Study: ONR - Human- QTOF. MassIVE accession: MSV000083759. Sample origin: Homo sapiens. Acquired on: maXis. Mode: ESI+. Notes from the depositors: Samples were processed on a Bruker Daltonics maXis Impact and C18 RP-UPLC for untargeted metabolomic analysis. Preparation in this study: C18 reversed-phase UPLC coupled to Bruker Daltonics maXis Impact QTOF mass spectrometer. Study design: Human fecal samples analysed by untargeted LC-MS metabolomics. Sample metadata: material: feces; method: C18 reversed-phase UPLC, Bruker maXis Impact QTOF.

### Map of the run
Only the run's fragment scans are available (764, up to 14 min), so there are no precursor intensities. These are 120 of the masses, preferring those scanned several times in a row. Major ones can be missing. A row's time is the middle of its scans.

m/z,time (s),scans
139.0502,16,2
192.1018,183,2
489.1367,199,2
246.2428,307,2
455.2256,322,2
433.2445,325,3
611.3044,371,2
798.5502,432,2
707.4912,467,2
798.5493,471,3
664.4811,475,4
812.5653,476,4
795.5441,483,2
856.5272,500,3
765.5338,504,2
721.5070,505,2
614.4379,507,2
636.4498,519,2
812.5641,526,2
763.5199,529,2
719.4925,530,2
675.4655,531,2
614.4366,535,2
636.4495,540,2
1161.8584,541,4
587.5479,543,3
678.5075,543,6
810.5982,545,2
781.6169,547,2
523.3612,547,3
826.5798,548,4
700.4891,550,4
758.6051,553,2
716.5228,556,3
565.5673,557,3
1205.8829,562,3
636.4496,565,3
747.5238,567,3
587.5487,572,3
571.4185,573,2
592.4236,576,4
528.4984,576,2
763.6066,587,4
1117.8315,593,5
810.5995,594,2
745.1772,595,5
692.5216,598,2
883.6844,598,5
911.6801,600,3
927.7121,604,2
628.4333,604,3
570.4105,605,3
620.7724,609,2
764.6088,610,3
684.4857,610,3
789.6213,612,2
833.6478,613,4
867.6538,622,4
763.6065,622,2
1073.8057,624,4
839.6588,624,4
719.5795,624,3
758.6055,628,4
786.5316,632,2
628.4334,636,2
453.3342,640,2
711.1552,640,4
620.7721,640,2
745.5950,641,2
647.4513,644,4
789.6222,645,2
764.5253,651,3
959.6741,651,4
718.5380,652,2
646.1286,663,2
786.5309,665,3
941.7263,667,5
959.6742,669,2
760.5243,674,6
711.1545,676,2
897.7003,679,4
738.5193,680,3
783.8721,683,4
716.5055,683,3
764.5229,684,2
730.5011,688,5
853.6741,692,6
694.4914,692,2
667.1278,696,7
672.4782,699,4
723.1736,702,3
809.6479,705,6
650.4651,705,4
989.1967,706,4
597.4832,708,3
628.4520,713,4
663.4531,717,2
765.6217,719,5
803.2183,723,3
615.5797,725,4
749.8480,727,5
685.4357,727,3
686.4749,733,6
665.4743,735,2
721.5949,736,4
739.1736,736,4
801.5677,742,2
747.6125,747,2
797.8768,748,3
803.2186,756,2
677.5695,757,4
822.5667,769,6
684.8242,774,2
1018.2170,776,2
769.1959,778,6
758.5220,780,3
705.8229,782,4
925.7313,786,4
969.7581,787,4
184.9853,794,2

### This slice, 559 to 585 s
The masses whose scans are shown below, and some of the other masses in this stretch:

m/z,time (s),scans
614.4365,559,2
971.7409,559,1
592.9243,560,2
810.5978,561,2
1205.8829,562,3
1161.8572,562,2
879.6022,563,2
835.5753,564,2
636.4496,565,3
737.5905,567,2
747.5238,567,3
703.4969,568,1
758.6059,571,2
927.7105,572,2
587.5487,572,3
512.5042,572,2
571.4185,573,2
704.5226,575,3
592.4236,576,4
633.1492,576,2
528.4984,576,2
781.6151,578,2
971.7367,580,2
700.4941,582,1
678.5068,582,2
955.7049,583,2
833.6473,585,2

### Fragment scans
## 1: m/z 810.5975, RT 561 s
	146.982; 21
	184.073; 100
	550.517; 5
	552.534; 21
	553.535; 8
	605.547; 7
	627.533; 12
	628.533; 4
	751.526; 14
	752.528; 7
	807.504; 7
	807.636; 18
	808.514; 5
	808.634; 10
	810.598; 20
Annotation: Likely the lipid PC 38:4 (C46H84NO8P, [M+H]+).
Peak assignments: 184.073: C5H15NO4P+; 550.517: C35H68NO3+; 552.534: C35H70NO3+; 627.533: C41H71O4+; 628.533: C40H70NO4+; 751.526: C43H76O8P+ (C3H9N lost); 810.598: precursor

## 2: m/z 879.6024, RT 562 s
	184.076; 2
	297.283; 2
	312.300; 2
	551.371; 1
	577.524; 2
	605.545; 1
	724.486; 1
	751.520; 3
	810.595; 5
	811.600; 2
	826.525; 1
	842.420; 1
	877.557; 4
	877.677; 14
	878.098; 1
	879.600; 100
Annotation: Best ion formula, uncertain: C44H88NaO15+. Another ion of the same compound would help confirm this.

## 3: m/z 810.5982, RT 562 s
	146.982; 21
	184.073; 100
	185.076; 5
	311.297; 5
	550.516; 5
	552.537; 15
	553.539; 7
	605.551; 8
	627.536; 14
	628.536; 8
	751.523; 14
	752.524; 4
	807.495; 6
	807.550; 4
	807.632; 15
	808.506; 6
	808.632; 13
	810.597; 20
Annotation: Likely the lipid PC 38:4 (C46H84NO8P, [M+H]+).
Peak assignments: 184.073: C5H15NO4P+; 311.297: C20H39O2+; 550.516: C35H68NO3+; 552.537: C35H70NO3+; 605.551: C39H73O4+; 627.536: C41H71O4+; 751.523: C43H76O8P+ (C3H9N lost); 810.597: precursor

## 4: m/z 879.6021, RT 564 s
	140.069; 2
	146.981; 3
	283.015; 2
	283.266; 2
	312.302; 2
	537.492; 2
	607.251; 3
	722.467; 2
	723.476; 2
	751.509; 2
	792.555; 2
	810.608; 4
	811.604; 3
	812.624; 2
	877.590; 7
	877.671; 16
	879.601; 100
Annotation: Best ion formula, uncertain: C44H88NaO15+. Another ion of the same compound would help confirm this.

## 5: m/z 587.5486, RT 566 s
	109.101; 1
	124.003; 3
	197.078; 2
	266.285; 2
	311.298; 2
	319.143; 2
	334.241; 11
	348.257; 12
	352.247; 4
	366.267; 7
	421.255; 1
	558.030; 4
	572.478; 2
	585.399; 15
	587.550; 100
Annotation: Best ion formula, uncertain: C36H72N2NaO2+. Another ion of the same compound would help confirm this.

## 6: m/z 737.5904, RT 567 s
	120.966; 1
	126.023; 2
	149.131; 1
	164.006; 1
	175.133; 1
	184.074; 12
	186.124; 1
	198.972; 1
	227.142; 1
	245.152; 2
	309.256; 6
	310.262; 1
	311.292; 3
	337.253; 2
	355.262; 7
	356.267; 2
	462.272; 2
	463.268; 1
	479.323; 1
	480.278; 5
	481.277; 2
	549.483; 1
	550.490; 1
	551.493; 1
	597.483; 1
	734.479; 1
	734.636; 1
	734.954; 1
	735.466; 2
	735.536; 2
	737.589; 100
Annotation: Candidate ion formulas, none certain: C42H82NaO8+, score 0.09.

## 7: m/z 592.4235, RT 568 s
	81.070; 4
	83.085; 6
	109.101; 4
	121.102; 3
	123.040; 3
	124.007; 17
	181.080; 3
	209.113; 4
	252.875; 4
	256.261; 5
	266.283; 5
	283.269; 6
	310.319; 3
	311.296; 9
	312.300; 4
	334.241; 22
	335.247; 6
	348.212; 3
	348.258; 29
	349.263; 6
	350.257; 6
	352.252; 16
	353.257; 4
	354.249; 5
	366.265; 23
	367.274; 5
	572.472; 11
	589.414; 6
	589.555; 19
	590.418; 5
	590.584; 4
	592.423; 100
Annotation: Fragments with one fitting formula: 121.102 C9H13+, 109.101 C8H13+, 83.085 C6H11+, 81.070 C6H9+.

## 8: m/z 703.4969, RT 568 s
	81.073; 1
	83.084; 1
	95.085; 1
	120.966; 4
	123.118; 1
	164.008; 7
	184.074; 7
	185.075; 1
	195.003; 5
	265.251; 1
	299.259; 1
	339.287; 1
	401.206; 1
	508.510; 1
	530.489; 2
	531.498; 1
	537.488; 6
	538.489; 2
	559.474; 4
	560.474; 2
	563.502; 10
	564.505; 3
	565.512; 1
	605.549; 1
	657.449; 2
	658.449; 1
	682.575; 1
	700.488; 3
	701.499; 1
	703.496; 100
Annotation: Fragments with one fitting formula: 123.118 C9H15+, 95.085 C7H11+.

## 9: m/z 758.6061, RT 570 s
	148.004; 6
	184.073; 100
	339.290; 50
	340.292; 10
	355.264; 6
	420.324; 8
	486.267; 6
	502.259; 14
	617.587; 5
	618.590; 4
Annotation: The ion is C43H85NO7P+. Likely class: Glycerophospholipids.
Peak assignments: 184.073: C5H15NO4P+; 339.290: C21H39O3+; 420.324: C22H47NO4P+; 617.587: C41H77O3+; 618.590: C37H81NO3P+

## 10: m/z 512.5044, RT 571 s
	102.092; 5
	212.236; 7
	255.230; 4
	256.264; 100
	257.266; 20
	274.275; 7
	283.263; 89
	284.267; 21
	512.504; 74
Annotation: Candidate ion formulas, none certain: C32H66NO3+, score 0.81. Under C32H66NO3+: assigned product ions: 283.263 C18H35O2+, 274.275 C16H36NO2+, 256.264 C16H34NO+, 212.236 C14H30N+, 102.092 C5H12NO+.

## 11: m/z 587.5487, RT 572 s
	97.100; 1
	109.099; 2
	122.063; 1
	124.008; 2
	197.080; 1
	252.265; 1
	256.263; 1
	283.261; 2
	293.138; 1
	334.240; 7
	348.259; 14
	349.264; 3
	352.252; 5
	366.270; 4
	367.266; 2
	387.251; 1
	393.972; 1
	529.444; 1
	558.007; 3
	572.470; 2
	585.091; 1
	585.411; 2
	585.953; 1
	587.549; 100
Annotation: The ion is C36H72N2NaO2+. Another ion of the same compound would help confirm this.

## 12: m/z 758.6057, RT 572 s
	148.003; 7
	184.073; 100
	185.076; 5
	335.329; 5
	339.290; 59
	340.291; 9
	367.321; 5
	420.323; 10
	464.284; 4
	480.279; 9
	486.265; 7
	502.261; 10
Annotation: The ion is C43H85NO7P+. Likely class: Glycerophospholipids.
Peak assignments: 184.073: C5H15NO4P+; 335.329: C23H43O+; 339.290: C21H39O3+; 367.321: C23H43O3+; 420.323: C22H47NO4P+

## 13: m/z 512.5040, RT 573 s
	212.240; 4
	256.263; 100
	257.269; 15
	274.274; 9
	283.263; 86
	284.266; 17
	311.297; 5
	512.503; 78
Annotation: The ion is C32H66NO3+.
Peak assignments: 256.263: C16H34NO+; 274.274: C16H36NO2+; 283.263: C18H35O2+; 311.297: C20H39O2+; 512.503: precursor

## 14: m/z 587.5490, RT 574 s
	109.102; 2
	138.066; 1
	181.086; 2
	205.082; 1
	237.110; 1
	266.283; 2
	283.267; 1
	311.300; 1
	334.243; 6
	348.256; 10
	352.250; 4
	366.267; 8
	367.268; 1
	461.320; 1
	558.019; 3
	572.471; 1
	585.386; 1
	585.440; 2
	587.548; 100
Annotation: The ion is C36H72N2NaO2+. Another ion of the same compound would help confirm this.

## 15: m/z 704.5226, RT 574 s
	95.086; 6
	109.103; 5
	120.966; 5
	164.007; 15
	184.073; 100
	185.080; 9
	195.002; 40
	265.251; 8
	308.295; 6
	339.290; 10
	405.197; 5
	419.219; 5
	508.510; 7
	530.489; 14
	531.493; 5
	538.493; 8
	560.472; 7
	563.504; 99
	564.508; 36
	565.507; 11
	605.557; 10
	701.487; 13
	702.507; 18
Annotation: The ion is best explained as C38H75NO8P+.
Peak assignments: 95.086: C7H11+; 184.073: C5H15NO4P+; 185.080: C9H13O4+; 265.251: C18H33O+; 308.295: C20H38NO+; 339.290: C21H39O3+; 419.219: C20H36O7P+; 508.510: C33H66NO2+; 563.504: C36H67O4+

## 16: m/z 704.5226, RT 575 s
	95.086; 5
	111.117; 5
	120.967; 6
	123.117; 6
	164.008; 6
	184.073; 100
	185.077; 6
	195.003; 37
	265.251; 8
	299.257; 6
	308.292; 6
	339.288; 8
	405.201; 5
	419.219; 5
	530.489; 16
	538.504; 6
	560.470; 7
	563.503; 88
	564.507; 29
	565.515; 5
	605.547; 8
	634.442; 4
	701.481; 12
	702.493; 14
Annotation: Precursor ion composition C38H75NO8P+; no structure assigned.
Peak assignments: 95.086: C7H11+; 111.117: C8H15+; 123.117: C9H15+; 184.073: C5H15NO4P+; 265.251: C18H33O+; 299.257: C18H35O3+; 339.288: C21H39O3+; 405.201: C19H34O7P+; 419.219: C20H36O7P+; 560.470: C35H62NO4+; 563.503: C36H67O4+; 634.442: C33H65NO8P+ (C5H10 lost)

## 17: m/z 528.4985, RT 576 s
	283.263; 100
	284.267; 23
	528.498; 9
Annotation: The ion is C32H66NO4+. Likely class: Fatty Acyls.
Peak assignments: 283.263: C18H35O2+; 528.498: precursor

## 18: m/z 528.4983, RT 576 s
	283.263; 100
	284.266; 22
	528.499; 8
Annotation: The ion is C32H66NO4+. A better scan would help confirm this.
Peak assignments: 283.263: C18H35O2+; 528.499: precursor

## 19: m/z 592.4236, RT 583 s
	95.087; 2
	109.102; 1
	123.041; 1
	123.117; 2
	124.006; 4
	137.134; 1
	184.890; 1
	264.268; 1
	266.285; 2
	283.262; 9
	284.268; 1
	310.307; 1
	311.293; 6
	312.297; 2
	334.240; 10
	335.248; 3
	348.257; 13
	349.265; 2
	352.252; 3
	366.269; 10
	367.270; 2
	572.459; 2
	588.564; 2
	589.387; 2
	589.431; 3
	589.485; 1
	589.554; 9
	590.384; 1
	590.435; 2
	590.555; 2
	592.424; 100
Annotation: Fragments with one fitting formula: 123.117 C9H15+, 109.102 C8H13+.

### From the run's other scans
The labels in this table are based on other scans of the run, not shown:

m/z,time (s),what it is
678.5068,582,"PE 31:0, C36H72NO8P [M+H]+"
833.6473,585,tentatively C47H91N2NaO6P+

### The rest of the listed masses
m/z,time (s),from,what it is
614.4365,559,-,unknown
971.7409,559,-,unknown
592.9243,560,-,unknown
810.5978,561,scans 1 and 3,"likely PC 38:4, C46H84NO8P [M+H]+"
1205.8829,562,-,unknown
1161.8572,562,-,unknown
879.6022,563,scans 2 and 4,tentatively C44H88NaO15+
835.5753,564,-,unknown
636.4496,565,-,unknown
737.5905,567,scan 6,unknown
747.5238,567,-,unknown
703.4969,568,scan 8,unknown
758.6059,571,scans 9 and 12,C43H85NO7P+
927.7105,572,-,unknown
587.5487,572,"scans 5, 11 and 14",tentatively C36H72N2NaO2+
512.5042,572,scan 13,C32H66NO3+
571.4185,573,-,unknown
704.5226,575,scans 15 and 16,C38H75NO8P+
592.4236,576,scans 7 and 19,unknown
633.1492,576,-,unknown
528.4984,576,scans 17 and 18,C32H66NO4+
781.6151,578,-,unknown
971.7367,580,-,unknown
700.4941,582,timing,probably [M+Na]+ of the molecule that gives 678.5068 (PE 31:0)
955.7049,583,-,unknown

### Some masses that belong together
- At 582 s, 2 masses probably come from one molecule, PE 31:0 (C36H72NO8P): 678.5068 [M+H]+ and 700.4941 [M+Na]+.